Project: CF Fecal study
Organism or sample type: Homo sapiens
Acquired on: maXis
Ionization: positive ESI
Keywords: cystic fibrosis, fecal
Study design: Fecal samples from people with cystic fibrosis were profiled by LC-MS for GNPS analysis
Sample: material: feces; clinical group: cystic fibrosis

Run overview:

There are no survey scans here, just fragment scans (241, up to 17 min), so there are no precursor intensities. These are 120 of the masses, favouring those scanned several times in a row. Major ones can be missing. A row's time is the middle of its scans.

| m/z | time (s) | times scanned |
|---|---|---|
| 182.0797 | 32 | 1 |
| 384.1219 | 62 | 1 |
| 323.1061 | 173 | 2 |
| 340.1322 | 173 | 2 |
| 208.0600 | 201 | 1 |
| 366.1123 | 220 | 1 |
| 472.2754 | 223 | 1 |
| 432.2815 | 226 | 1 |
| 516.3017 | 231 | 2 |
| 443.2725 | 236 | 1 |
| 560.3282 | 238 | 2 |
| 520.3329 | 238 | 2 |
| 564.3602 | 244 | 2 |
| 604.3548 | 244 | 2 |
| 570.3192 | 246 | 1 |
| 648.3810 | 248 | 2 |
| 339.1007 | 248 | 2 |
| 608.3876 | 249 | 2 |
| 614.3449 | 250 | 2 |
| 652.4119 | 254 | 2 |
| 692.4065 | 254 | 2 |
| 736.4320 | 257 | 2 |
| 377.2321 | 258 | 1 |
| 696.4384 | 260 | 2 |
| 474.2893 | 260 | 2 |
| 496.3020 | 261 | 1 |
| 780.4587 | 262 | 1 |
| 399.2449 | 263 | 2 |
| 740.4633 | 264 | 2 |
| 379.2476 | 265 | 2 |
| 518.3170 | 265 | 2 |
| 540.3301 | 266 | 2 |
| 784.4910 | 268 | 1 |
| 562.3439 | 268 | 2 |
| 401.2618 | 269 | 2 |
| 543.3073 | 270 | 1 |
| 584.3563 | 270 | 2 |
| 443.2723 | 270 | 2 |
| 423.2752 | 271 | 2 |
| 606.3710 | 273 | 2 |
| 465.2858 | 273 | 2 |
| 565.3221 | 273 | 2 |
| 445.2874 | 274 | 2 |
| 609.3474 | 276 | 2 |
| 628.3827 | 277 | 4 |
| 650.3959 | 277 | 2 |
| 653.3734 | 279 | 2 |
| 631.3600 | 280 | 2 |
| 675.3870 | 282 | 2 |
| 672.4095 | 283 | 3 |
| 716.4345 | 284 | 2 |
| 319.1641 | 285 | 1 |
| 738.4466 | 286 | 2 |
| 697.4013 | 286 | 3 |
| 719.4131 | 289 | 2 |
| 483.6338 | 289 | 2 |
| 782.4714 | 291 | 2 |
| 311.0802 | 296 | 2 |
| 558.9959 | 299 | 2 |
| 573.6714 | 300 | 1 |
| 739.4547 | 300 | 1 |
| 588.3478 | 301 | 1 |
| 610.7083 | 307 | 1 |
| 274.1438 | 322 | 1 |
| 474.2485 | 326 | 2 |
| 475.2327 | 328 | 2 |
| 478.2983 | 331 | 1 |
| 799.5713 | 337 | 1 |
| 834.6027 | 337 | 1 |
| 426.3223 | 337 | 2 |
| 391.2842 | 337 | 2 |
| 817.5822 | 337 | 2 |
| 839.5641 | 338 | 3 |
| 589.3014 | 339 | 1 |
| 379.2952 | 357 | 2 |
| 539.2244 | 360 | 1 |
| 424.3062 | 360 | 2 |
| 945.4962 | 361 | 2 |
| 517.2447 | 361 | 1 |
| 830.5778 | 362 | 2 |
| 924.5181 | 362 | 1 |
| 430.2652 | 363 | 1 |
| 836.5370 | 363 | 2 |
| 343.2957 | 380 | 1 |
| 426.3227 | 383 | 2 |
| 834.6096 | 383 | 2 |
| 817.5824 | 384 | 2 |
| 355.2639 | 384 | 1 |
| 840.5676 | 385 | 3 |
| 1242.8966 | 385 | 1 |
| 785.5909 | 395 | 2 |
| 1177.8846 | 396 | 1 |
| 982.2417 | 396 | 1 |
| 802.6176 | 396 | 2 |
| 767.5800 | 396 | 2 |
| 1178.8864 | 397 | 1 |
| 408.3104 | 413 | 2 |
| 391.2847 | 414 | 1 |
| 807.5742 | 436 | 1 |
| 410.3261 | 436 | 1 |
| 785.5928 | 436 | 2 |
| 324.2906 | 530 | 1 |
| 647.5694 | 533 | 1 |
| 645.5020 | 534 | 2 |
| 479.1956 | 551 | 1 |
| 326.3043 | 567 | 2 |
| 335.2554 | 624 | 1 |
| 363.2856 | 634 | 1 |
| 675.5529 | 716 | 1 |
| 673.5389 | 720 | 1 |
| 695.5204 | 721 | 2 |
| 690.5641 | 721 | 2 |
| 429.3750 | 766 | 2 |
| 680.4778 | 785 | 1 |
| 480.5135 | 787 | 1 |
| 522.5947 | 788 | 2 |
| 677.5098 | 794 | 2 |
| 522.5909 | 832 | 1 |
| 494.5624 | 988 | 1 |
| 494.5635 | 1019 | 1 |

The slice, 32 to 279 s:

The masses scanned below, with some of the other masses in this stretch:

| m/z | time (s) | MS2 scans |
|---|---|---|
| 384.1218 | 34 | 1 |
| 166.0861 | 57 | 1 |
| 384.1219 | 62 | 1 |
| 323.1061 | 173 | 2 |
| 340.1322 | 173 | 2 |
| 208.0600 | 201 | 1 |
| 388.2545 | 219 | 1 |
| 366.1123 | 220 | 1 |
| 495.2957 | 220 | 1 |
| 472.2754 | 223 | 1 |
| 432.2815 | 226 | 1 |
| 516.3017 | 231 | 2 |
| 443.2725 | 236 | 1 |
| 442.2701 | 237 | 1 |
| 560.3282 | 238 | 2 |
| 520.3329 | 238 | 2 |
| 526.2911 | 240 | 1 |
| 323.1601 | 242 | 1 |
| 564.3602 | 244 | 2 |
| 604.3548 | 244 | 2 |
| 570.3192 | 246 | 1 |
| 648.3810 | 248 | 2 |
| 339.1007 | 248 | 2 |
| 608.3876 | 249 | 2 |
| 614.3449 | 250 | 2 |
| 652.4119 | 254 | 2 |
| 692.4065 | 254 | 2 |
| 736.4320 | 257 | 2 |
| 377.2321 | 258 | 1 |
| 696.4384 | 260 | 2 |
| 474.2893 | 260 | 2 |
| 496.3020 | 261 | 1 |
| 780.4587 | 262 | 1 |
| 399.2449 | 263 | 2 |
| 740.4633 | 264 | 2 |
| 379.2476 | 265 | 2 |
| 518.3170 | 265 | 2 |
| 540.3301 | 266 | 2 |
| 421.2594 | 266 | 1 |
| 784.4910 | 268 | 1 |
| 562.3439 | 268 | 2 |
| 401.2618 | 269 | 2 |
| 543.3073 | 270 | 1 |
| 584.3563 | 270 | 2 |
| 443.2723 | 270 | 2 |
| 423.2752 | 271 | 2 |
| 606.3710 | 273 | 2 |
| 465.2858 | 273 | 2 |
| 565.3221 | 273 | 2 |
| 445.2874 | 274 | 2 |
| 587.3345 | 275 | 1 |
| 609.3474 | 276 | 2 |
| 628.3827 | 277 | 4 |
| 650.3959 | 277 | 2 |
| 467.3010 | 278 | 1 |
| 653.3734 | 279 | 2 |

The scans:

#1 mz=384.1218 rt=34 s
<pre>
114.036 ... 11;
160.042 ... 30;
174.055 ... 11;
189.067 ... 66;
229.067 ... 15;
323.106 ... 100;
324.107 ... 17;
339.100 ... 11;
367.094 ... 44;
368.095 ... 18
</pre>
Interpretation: Tentative composition C16H22N3O6S+.
Assigned peaks: 367.094: C16H19N2O6S+ (NH3 lost) | 339.100: C15H19N2O5S+ (CH3NO lost) | 323.106: C15H19N2O4S+ (CH3NO2 lost) | 174.055: C10H8NO2+ | 160.042: C6H10NO2S+ | 114.036: C5H8NS+

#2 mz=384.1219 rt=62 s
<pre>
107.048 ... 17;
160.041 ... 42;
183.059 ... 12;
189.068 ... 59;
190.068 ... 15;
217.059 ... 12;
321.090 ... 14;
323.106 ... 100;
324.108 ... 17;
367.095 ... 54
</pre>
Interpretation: Tentative composition C16H22N3O6S+.
Assigned peaks: 367.095: C16H19N2O6S+ (NH3 lost) | 323.106: C15H19N2O4S+ (CH3NO2 lost) | 321.090: C15H17N2O4S+ (CH5NO2 lost) | 217.059: C11H9N2O3+ | 190.068: C11H12NS+ | 183.059: C8H11N2OS+ | 160.041: C6H10NO2S+

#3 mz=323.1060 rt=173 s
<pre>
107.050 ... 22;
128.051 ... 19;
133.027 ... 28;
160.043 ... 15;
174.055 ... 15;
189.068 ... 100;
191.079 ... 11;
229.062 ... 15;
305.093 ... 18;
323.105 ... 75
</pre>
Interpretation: Ion C15H19N2O4S+, likely [M+H]+ of C15H18N2O4S; structure open.
Assigned peaks: 323.105: C15H19N2O4S+ (precursor) | 229.062: C12H9N2O3+ | 189.068: C7H13N2O2S+ | 174.055: C10H8NO2+ | 160.043: C6H10NO2S+ | 133.027: C8H5O2+ | 107.050: C7H7O+

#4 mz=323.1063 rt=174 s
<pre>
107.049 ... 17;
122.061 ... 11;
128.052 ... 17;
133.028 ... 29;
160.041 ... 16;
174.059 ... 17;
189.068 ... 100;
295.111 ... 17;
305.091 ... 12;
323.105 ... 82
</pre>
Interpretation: Ion C15H19N2O4S+, likely [M+H]+ of C15H18N2O4S; structure open.

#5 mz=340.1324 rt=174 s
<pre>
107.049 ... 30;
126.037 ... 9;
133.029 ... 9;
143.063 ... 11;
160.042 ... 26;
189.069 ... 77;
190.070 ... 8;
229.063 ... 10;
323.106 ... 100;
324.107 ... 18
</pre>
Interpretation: [M+H]+ of C15H21N3O4S, probably CC1(C)SC(CNC(=O)C(N)c2ccc(O)cc2)NC1C(=O)O. Likely class: Carboxylic acids and derivatives.
Candidates for C15H21N3O4S [M+H]+, with the chance of each: 0.71 CC1(C)SC(CNC(=O)C(N)c2ccc(O)cc2)NC1C(=O)O | 0.29 other
Assigned peaks: 323.106: C15H19N2O4S+ (NH3 lost) | 229.063: C9H13N2O3S+ | 189.069: C7H13N2O2S+ (piece *NCC1NC(C(=O)O)C(C)(C)S1) | 160.042: C6H10NO2S+ (piece *C1NC(C(=O)O)C(C)(C)S1) | 143.063: C6H11N2S+ | 126.037: C6H8NS+ | 107.049: C7H7O+

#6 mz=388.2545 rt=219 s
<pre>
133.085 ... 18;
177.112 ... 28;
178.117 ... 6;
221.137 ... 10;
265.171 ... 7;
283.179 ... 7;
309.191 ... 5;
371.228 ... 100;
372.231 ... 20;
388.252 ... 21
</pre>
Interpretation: [M+NH4]+ of C16H34O9, probably Octaethylene glycol, OCCOCCOCCOCCOCCOCCOCCOCCO. Likely class: Organooxygen compounds.
Candidates for C16H34O9 [M+NH4]+, with the chance of each: 0.88 Octaethylene glycol, OCCOCCOCCOCCOCCOCCOCCOCCO | 0.12 other
Assigned peaks: 388.252: C16H38NO9+ (precursor) | 371.228: C16H35O9+ (NH3 lost) | 309.191: C14H29O7+ (piece *CCOCCOCCOCCOCCOCCOCCO) | 133.085: C6H13O3+ (piece *CCOCCOCCO)

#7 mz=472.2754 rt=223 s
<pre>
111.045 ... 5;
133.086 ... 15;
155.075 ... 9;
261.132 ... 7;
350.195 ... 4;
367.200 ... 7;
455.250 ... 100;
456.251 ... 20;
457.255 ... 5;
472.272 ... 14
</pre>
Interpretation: Ion C20H42NO11+, likely [M+NH4]+ of C20H38O11; structure open.
Assigned peaks: 472.272: C20H42NO11+ (precursor) | 455.250: C20H39O11+ (NH3 lost) | 133.086: C6H13O3+ | 111.045: C6H7O2+

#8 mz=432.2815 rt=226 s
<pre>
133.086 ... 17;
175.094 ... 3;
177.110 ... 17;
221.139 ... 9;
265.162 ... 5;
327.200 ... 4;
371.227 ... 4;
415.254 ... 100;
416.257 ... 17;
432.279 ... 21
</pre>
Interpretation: [M+NH4]+ of C18H38O10, probably Nonaethylene glycol, OCCOCCOCCOCCOCCOCCOCCOCCOCCO.
Candidates for C18H38O10 [M+NH4]+, with the chance of each: 0.86 Nonaethylene glycol, OCCOCCOCCOCCOCCOCCOCCOCCOCCO | 0.14 other
Assigned peaks: 432.279: C18H42NO10+ (precursor) | 415.254: C18H39O10+ (NH3 lost) | 221.139: C10H21O5+ (piece *CCOCCOCCOCCOCCO) | 133.086: C6H13O3+ (piece *CCOCCOCCO)

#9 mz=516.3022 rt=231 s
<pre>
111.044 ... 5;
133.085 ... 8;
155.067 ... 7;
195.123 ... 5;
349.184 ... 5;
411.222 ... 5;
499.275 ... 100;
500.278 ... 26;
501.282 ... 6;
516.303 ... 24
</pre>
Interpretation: Ion C22H46NO12+, likely [M+NH4]+ of C22H42O12; structure open.
Candidates for C22H42O12 [M+NH4]+, with the chance of each: 0.46 OCCOCCOCCOCCOC1COC2C(OCCOCCOCCOCCO)COC12 | 0.07 O=C(CCCCC(=O)OCCOCCOCCOCCO)OCCOCCOCCOCCO | 0.47 other
Assigned peaks: 516.303: C22H46NO12+ (precursor) | 499.275: C22H43O12+ (NH3 lost) | 411.222: C18H35O10+ | 195.123: C8H19O5+ | 133.085: C6H13O3+ | 111.044: C6H7O2+

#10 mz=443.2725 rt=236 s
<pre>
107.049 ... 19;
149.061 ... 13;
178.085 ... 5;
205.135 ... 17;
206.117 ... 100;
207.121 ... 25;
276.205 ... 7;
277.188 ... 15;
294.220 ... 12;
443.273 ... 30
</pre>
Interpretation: Ion C25H36N3O4+, likely [M+H]+ of C25H35N3O4; structure open. The selected precursor is its M+1 isotope peak.

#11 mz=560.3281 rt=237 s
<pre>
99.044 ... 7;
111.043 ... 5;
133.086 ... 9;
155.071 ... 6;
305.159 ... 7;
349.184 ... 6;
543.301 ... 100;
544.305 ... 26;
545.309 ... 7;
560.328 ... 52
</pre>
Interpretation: Tentative composition C24H50NO13+.
Candidates for C24H46O13 [M+NH4]+, with the chance of each: 0.09 OCCOCCOCCOCCOCCOC1COC2C(OCCOCCOCCOCCO)COC12 (in silico) | 0.04 OCCOCCOCCOCCOCCOC=COC=COCCOCCOCCOCCOCCO (in silico) | 0.03 O=C(O)CCCCC(=O)OCCOCCOCCOCCOCCOCCOCCOCCOCCO | 0.84 other
Assigned peaks: 560.328: C24H50NO13+ (precursor) | 543.301: C24H47O13+ (NH3 lost) | 305.159: C14H25O7+ | 133.086: C6H13O3+ | 111.043: C6H7O2+ | 99.044: C5H7O2+

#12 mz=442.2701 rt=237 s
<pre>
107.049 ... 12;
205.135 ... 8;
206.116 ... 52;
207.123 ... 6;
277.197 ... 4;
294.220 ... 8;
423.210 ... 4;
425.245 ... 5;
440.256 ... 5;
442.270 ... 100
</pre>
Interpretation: Ion C25H36N3O4+, likely [M+H]+ of C25H35N3O4; structure open. Likely class: Phenols.
Candidates for C25H35N3O4 [M+H]+, with the chance of each: 0.11 NCCCCN(CCCNC(=O)CCc1ccc(O)cc1)C(=O)CCc1ccc(O)cc1 (in silico) | 0.05 O=C(CCc1ccc(O)cc1)NCCCCNCCCNC(=O)CCc1ccc(O)cc1 (in silico) | 0.84 other
Assigned peaks: 442.270: C25H36N3O4+ (precursor) | 425.245: C25H33N2O4+ (NH3 lost) | 294.220: C21H28N+ | 206.116: C12H16NO2+ | 107.049: C7H7O+

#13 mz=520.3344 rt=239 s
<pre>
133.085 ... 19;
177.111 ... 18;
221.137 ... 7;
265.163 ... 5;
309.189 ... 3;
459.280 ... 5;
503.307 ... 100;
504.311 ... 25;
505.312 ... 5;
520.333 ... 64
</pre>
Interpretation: [M+NH4]+ of C22H46O12, probably undecaethylene glycol, OCCOCCOCCOCCOCCOCCOCCOCCOCCOCCOCCO.
Candidates for C22H46O12 [M+NH4]+, with the chance of each: 0.84 undecaethylene glycol, OCCOCCOCCOCCOCCOCCOCCOCCOCCOCCOCCO | 0.16 other
Assigned peaks: 520.333: C22H50NO12+ (precursor) | 503.307: C22H47O12+ (NH3 lost) | 459.280: C20H43O11+ (piece *OCCOCCOCCOCCOCCOCCOCCOCCOCCOCCO) | 265.163: C12H25O6+ (piece *CCOCCOCCOCCOCCOCCO) | 221.137: C10H21O5+ (piece *CCOCCOCCOCCOCCO) | 133.085: C6H13O3+ (piece *CCOCCOCCO)

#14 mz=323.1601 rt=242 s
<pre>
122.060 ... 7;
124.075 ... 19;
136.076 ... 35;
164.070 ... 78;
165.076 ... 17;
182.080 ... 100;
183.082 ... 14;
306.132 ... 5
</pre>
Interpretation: Tentative composition C16H23N2O5+.
Assigned peaks: 306.132: C16H20NO5+ (NH3 lost) | 182.080: C9H12NO3+ | 164.070: C9H10NO2+ | 136.076: C8H10NO+ | 124.075: C7H10NO+ | 122.060: C7H8NO+

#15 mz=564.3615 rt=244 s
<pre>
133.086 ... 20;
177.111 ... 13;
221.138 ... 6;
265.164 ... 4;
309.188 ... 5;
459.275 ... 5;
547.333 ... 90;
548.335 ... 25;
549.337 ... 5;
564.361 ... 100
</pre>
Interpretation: [M+NH4]+ of C24H50O13, probably dodecaethylene glycol, OCCOCCOCCOCCOCCOCCOCCOCCOCCOCCOCCOCCO. Likely class: Organooxygen compounds.
Candidates for C24H50O13 [M+NH4]+, with the chance of each: 0.81 dodecaethylene glycol, OCCOCCOCCOCCOCCOCCOCCOCCOCCOCCOCCOCCO | 0.19 other
Assigned peaks: 564.361: C24H54NO13+ (precursor) | 547.333: C24H51O13+ (NH3 lost) | 309.188: C14H29O7+ (piece *CCOCCOCCOCCOCCOCCOCCO) | 265.164: C12H25O6+ (piece *CCOCCOCCOCCOCCOCCO) | 221.138: C10H21O5+ (piece *CCOCCOCCOCCOCCO) | 133.086: C6H13O3+ (piece *CCOCCOCCO)

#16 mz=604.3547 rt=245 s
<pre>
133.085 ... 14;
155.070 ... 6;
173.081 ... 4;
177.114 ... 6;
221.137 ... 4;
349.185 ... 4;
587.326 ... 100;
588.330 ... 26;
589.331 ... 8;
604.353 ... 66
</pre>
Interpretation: Ion C26H54NO14+, likely [M+NH4]+ of C26H50O14; structure open.
Assigned peaks: 604.353: C26H54NO14+ (precursor) | 587.326: C26H51O14+ (NH3 lost) | 155.070: C8H11O3+ | 133.085: C6H13O3+

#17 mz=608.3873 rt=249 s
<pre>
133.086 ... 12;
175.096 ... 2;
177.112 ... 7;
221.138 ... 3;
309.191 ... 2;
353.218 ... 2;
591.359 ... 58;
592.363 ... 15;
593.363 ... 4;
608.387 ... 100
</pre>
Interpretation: [M+NH4]+ of C26H54O14, probably HO-PEG13-OH, OCCOCCOCCOCCOCCOCCOCCOCCOCCOCCOCCOCCOCCO.
Candidates for C26H54O14 [M+NH4]+, with the chance of each: 0.74 HO-PEG13-OH, OCCOCCOCCOCCOCCOCCOCCOCCOCCOCCOCCOCCOCCO | 0.26 other
Assigned peaks: 608.387: C26H58NO14+ (precursor) | 591.359: C26H55O14+ (NH3 lost) | 221.138: C10H21O5+ (piece *CCOCCOCCOCCOCCO) | 133.086: C6H13O3+ (piece *CCOCCOCCO)

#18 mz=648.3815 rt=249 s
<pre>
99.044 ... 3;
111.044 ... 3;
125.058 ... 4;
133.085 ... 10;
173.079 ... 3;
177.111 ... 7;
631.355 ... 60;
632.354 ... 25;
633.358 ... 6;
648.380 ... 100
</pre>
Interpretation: Ion C28H58NO15+, likely [M+NH4]+ of C28H54O15; structure open.
Candidates for C28H54O15 [M+NH4]+, with the chance of each: 0.08 OCCOCCOCCOCCOCCOCCOC1COC2C(OCCOCCOCCOCCOCCO)COC12 (in silico) | 0.05 O=C(O)CCCCC(=O)OCCOCCOCCOCCOCCOCCOCCOCCOCCOCCOCCO | 0.87 other
Assigned peaks: 648.380: C28H58NO15+ (precursor) | 631.355: C28H55O15+ (NH3 lost) | 133.085: C6H13O3+ | 111.044: C6H7O2+ | 99.044: C5H7O2+

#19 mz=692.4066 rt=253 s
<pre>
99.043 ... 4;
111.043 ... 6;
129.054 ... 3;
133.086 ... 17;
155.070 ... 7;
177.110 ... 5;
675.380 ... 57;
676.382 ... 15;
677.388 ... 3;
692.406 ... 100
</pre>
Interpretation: Ion C30H62NO16+, likely [M+NH4]+ of C30H58O16; structure open.
Candidates for C30H58O16 [M+NH4]+, with the chance of each: 0.08 OCCOCCOCCOCCOCCOCCOC1COC2C(OCCOCCOCCOCCOCCOCCO)COC12 (in silico) | 0.04 O=C(O)CCCCC(=O)OCCOCCOCCOCCOCCOCCOCCOCCOCCOCCOCCOCCO | 0.03 O=C(CCCCC(=O)OCCOCCOCCOCCOCCOCCO)OCCOCCOCCOCCOCCOCCO (in silico) | 0.85 other
Assigned peaks: 692.406: C30H62NO16+ (precursor) | 675.380: C30H59O16+ (NH3 lost) | 155.070: C8H11O3+ | 133.086: C6H13O3+ | 129.054: C6H9O3+ | 99.043: C5H7O2+

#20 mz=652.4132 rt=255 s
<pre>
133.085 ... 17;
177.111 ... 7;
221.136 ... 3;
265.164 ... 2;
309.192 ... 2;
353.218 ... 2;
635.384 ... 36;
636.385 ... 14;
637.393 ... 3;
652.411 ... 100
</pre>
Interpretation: [M+NH4]+ of C28H58O15, probably HO-PEG14-OH, OCCOCCOCCOCCOCCOCCOCCOCCOCCOCCOCCOCCOCCOCCO. Likely class: Organooxygen compounds.
Candidates for C28H58O15 [M+NH4]+, with the chance of each: 0.82 HO-PEG14-OH, OCCOCCOCCOCCOCCOCCOCCOCCOCCOCCOCCOCCOCCOCCO | 0.18 other
Assigned peaks: 652.411: C28H62NO15+ (precursor) | 635.384: C28H59O15+ (NH3 lost) | 353.218: C16H33O8+ (piece *CCOCCOCCOCCOCCOCCOCCOCCO) | 309.192: C14H29O7+ (piece *CCOCCOCCOCCOCCOCCOCCO) | 265.164: C12H25O6+ (piece *CCOCCOCCOCCOCCOCCO) | 133.085: C6H13O3+ (piece *CCOCCOCCO)

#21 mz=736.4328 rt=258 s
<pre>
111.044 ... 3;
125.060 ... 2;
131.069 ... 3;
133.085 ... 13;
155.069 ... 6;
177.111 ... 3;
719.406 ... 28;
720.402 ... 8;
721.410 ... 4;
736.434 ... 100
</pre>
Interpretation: Tentative composition C32H66NO17+.
Assigned peaks: 736.434: C32H66NO17+ (precursor) | 720.402: C31H62NO17+ (CH4 lost) | 719.406: C32H63O17+ (NH3 lost) | 133.085: C6H13O3+ | 131.069: C6H11O3+ | 125.060: C7H9O2+ | 111.044: C6H7O2+

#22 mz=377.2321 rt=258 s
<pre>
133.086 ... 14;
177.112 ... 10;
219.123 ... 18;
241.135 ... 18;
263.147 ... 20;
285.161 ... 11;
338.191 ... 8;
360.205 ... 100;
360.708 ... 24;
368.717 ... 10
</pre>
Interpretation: Mass differences fit NH3 to 360.205. Fragments with one fitting formula: 133.086 C6H13O3+.

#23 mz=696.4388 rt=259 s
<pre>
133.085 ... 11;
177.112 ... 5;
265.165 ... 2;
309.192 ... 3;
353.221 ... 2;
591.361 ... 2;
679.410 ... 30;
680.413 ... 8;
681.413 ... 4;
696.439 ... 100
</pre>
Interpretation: Tentatively HO-PEG15-OH, OCCOCCOCCOCCOCCOCCOCCOCCOCCOCCOCCOCCOCCOCCOCCO (C30H62O16, [M+NH4]+).
Candidates for C30H62O16 [M+NH4]+, with the chance of each: 0.60 HO-PEG15-OH, OCCOCCOCCOCCOCCOCCOCCOCCOCCOCCOCCOCCOCCOCCOCCO | 0.03 CCOC(O)COCCOCCOCCOCCOCCOCCOCCOCCOCCOCCOCCOCCOCCO | 0.37 other
Assigned peaks: 696.439: C30H66NO16+ (precursor) | 679.410: C30H63O16+ (NH3 lost) | 309.192: C14H29O7+ | 265.165: C12H25O6+ | 133.085: C6H13O3+

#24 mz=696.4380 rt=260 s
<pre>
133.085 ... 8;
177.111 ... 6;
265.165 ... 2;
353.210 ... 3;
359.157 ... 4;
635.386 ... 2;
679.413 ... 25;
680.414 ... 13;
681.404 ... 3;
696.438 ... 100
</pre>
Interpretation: Tentatively HO-PEG15-OH, OCCOCCOCCOCCOCCOCCOCCOCCOCCOCCOCCOCCOCCOCCOCCO (C30H62O16, [M+NH4]+).
Candidates for C30H62O16 [M+NH4]+, with the chance of each: 0.59 HO-PEG15-OH, OCCOCCOCCOCCOCCOCCOCCOCCOCCOCCOCCOCCOCCOCCOCCO | 0.03 CCOC(O)COCCOCCOCCOCCOCCOCCOCCOCCOCCOCCOCCOCCOCCO | 0.38 other
Assigned peaks: 696.438: C30H66NO16+ (precursor) | 679.413: C30H63O16+ (NH3 lost) | 635.386: C28H59O15+ (C2H7NO lost) | 359.157: C16H25NO8+• | 353.210: C23H29O3+ | 265.165: C12H25O6+ | 133.085: C6H13O3+

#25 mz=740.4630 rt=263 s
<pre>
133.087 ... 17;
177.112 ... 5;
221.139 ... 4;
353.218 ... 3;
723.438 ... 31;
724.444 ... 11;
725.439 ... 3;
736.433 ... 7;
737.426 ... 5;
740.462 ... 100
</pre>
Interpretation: Tentatively HO-PEG16-OH, OCCOCCOCCOCCOCCOCCOCCOCCOCCOCCOCCOCCOCCOCCOCCOCCO (C32H66O17, [M+NH4]+). Likely class: Organooxygen compounds.
Candidates for C32H66O17 [M+NH4]+, with the chance of each: 0.53 HO-PEG16-OH, OCCOCCOCCOCCOCCOCCOCCOCCOCCOCCOCCOCCOCCOCCOCCOCCO | 0.47 other
Assigned peaks: 740.462: C32H70NO17+ (precursor) | 723.438: C32H67O17+ (NH3 lost) | 353.218: C16H33O8+ | 221.139: C10H21O5+ | 133.087: C6H13O3+

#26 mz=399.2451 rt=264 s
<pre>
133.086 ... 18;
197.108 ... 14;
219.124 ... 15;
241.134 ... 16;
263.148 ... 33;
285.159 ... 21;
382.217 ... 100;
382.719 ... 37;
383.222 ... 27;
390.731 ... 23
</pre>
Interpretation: Mass differences fit NH3 to 382.217.

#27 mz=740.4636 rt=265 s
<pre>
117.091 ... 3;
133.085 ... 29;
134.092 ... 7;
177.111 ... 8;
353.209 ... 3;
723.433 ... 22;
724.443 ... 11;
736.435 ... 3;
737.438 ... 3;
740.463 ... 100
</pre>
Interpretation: Tentatively HO-PEG16-OH, OCCOCCOCCOCCOCCOCCOCCOCCOCCOCCOCCOCCOCCOCCOCCOCCO (C32H66O17, [M+NH4]+). Likely class: Organooxygen compounds.
Candidates for C32H66O17 [M+NH4]+, with the chance of each: 0.53 HO-PEG16-OH, OCCOCCOCCOCCOCCOCCOCCOCCOCCOCCOCCOCCOCCOCCOCCOCCO | 0.47 other
Assigned peaks: 740.463: C32H70NO17+ (precursor) | 723.433: C32H67O17+ (NH3 lost) | 353.209: C23H29O3+ | 133.085: C6H13O3+ | 117.091: C6H13O2+

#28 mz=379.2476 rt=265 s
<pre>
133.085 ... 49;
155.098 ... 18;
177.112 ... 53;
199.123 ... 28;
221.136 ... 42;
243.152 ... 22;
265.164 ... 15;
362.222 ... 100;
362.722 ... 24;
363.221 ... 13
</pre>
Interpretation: Mass differences fit NH3 to 362.222. Candidate ion formulas, none certain: C21H32N4NaO+, score 0.10.

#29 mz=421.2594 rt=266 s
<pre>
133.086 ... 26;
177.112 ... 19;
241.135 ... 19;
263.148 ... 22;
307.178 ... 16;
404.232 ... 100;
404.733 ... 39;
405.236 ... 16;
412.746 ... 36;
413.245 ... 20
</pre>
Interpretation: Mass differences fit NH3 to 404.232.

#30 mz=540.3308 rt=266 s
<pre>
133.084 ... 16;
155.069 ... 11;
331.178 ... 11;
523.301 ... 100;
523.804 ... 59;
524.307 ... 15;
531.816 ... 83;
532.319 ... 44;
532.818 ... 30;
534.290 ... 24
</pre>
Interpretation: Mass differences fit NH3 to 523.301.

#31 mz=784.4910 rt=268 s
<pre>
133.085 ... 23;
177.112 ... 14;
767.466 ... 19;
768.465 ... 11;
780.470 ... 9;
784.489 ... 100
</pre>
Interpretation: [M+NH4]+ of C34H70O18, probably HO-PEG17-OH, OCCOCCOCCOCCOCCOCCOCCOCCOCCOCCOCCOCCOCCOCCOCCOCCOCCO.
Candidates for C34H70O18 [M+NH4]+, with the chance of each: 0.89 HO-PEG17-OH, OCCOCCOCCOCCOCCOCCOCCOCCOCCOCCOCCOCCOCCOCCOCCOCCOCCO | 0.11 other
Assigned peaks: 784.489: C34H74NO18+ (precursor) | 767.466: C34H71O18+ (NH3 lost) | 133.085: C6H13O3+ (piece *CCOCCOCCO)

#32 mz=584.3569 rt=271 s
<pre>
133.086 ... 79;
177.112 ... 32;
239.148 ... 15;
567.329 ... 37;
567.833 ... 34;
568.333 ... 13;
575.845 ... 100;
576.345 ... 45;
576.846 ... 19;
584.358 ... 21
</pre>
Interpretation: Mass differences fit NH3 to 567.329.

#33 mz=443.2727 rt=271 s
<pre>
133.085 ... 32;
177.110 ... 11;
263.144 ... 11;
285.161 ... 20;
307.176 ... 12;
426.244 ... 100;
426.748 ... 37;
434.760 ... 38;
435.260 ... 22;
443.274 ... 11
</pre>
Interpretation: Mass differences fit NH3 to 426.244.

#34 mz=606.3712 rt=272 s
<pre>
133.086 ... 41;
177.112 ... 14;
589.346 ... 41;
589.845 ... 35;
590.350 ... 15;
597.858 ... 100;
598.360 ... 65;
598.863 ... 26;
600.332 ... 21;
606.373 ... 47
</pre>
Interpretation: Mass differences fit NH3 to 589.346. Fragments with one fitting formula: 133.086 C6H13O3+.

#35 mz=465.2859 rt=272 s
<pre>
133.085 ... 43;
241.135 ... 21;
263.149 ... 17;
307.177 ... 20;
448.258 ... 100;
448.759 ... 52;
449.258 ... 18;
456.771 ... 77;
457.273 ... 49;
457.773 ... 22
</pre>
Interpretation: Mass differences fit NH3 to 448.258.

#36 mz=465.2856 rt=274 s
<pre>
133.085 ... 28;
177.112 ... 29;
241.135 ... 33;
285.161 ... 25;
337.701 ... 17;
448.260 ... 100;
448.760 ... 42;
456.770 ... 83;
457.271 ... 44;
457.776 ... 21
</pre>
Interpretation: Mass differences fit NH3 to 448.260.

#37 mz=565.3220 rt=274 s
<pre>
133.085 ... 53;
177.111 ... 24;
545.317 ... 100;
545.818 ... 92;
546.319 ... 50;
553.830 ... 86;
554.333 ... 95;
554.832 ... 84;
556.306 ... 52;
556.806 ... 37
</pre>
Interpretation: Mass differences fit HF to 545.317.

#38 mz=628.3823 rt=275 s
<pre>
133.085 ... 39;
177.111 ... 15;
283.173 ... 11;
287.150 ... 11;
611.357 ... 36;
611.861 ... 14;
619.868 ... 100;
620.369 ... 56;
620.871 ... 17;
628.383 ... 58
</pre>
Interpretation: Mass differences fit NH3 to 611.357.

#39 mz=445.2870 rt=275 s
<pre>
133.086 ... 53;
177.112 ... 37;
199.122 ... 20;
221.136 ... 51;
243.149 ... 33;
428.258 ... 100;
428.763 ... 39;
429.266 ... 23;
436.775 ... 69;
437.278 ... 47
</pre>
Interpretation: Mass differences fit NH3 to 428.258.

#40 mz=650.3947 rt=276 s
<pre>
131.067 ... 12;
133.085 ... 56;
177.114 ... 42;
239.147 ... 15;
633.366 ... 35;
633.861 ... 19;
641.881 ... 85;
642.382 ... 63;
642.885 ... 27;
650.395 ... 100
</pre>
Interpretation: Mass differences fit NH3 to 633.366.

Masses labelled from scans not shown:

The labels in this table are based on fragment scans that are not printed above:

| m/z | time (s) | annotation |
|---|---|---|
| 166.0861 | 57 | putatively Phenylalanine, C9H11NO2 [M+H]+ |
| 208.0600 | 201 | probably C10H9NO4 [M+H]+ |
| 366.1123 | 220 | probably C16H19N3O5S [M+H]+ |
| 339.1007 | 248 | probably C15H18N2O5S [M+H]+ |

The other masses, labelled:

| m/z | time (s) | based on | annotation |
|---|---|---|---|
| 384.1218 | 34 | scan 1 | tentatively C16H22N3O6S+ |
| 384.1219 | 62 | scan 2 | tentatively C16H22N3O6S+ |
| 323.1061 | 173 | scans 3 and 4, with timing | probably [M+H-NH3]+ of the molecule that gives 340.1322 (likely CC1(C)SC(CNC(=O)C(N)c2ccc(O)cc2)NC1C(=O)O) |
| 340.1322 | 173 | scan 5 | likely CC1(C)SC(CNC(=O)C(N)c2ccc(O)cc2)NC1C(=O)O, C15H21N3O4S [M+H]+ |
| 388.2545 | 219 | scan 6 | likely Octaethylene glycol, C16H34O9 [M+NH4]+, usually a lab contaminant |
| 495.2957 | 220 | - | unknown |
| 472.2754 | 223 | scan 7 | probably C20H38O11 [M+NH4]+, in a PEG-type series, so probably a contaminant |
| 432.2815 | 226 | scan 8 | likely Nonaethylene glycol, C18H38O10 [M+NH4]+, usually a lab contaminant |
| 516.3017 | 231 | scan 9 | probably C22H42O12 [M+NH4]+, in a PEG-type series, so probably a contaminant |
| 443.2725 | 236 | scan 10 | perhaps an isotope peak of C25H36N3O4+, in a PEG-type series, so probably a contaminant |
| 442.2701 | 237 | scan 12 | probably C25H35N3O4 [M+H]+ |
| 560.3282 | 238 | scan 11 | tentatively C24H50NO13+, in a PEG-type series, so probably a contaminant |
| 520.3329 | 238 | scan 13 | likely undecaethylene glycol, C22H46O12 [M+NH4]+, usually a lab contaminant |
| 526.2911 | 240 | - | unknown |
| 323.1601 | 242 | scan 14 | tentatively C16H23N2O5+ |
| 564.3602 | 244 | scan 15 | likely dodecaethylene glycol, C24H50O13 [M+NH4]+, usually a lab contaminant |
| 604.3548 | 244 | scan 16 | probably C26H50O14 [M+NH4]+, in a PEG-type series, so probably a contaminant |
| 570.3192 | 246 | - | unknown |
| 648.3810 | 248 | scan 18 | probably C28H54O15 [M+NH4]+, in a PEG-type series, so probably a contaminant |
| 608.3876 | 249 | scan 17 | likely HO-PEG13-OH, C26H54O14 [M+NH4]+, usually a lab contaminant |
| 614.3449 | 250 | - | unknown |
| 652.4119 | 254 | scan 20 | likely HO-PEG14-OH, C28H58O15 [M+NH4]+, usually a lab contaminant |
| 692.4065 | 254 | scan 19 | probably C30H58O16 [M+NH4]+, in a PEG-type series, so probably a contaminant |
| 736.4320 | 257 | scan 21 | tentatively C32H66NO17+, in a PEG-type series, so probably a contaminant |
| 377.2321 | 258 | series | likely a PEG-type polymer or detergent, in a series 44.026 Da apart in neutral mass |
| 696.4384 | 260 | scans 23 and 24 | tentatively HO-PEG15-OH, C30H62O16 [M+NH4]+, usually a lab contaminant |
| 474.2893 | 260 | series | likely a PEG-type polymer or detergent, in a series 44.026 Da apart in neutral mass |
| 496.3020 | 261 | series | likely a PEG-type polymer or detergent, in a series 44.026 Da apart in neutral mass |
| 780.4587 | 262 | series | likely a PEG-type polymer or detergent, in a series 44.026 Da apart in neutral mass |
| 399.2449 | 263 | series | likely a PEG-type polymer or detergent, in a series 44.026 Da apart in neutral mass |
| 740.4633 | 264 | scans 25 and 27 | tentatively HO-PEG16-OH, C32H66O17 [M+NH4]+, usually a lab contaminant |
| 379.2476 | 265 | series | likely a PEG-type polymer or detergent, in a series 44.026 Da apart in neutral mass |
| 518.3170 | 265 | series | likely a PEG-type polymer or detergent, in a series 44.026 Da apart in neutral mass |
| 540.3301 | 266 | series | likely a PEG-type polymer or detergent, in a series 44.026 Da apart in neutral mass |
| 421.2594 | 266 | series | likely a PEG-type polymer or detergent, in a series 44.026 Da apart in neutral mass |
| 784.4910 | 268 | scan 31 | likely HO-PEG17-OH, C34H70O18 [M+NH4]+, usually a lab contaminant |
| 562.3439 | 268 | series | likely a PEG-type polymer or detergent, in a series 44.026 Da apart in neutral mass |
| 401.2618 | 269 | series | likely a PEG-type polymer or detergent, in a series 44.026 Da apart in neutral mass |
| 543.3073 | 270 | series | likely a PEG-type polymer or detergent, in a series 44.026 Da apart in neutral mass |
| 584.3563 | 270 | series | likely a PEG-type polymer or detergent, in a series 44.026 Da apart in neutral mass |
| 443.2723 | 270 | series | likely a PEG-type polymer or detergent, in a series 44.026 Da apart in neutral mass |
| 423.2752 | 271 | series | likely a PEG-type polymer or detergent, in a series 44.026 Da apart in neutral mass |
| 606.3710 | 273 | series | likely a PEG-type polymer or detergent, in a series 44.026 Da apart in neutral mass |
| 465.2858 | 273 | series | likely a PEG-type polymer or detergent, in a series 44.026 Da apart in neutral mass |
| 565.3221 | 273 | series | likely a PEG-type polymer or detergent, in a series 44.026 Da apart in neutral mass |
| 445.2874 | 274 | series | likely a PEG-type polymer or detergent, in a series 44.026 Da apart in neutral mass |
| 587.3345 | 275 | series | likely a PEG-type polymer or detergent, in a series 44.026 Da apart in neutral mass |
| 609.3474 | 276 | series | likely a PEG-type polymer or detergent, in a series 44.026 Da apart in neutral mass |
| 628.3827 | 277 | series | likely a PEG-type polymer or detergent, in a series 44.026 Da apart in neutral mass |
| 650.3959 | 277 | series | likely a PEG-type polymer or detergent, in a series 44.026 Da apart in neutral mass |
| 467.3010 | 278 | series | likely a PEG-type polymer or detergent, in a series 44.026 Da apart in neutral mass |
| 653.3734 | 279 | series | likely a PEG-type polymer or detergent, in a series 44.026 Da apart in neutral mass |

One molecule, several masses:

- At 173 s, 2 masses probably come from one molecule, likely CC1(C)SC(CNC(=O)C(N)c2ccc(O)cc2)NC1C(=O)O (C15H21N3O4S): 340.1322 [M+H]+ and 323.1061 [M+H-NH3]+.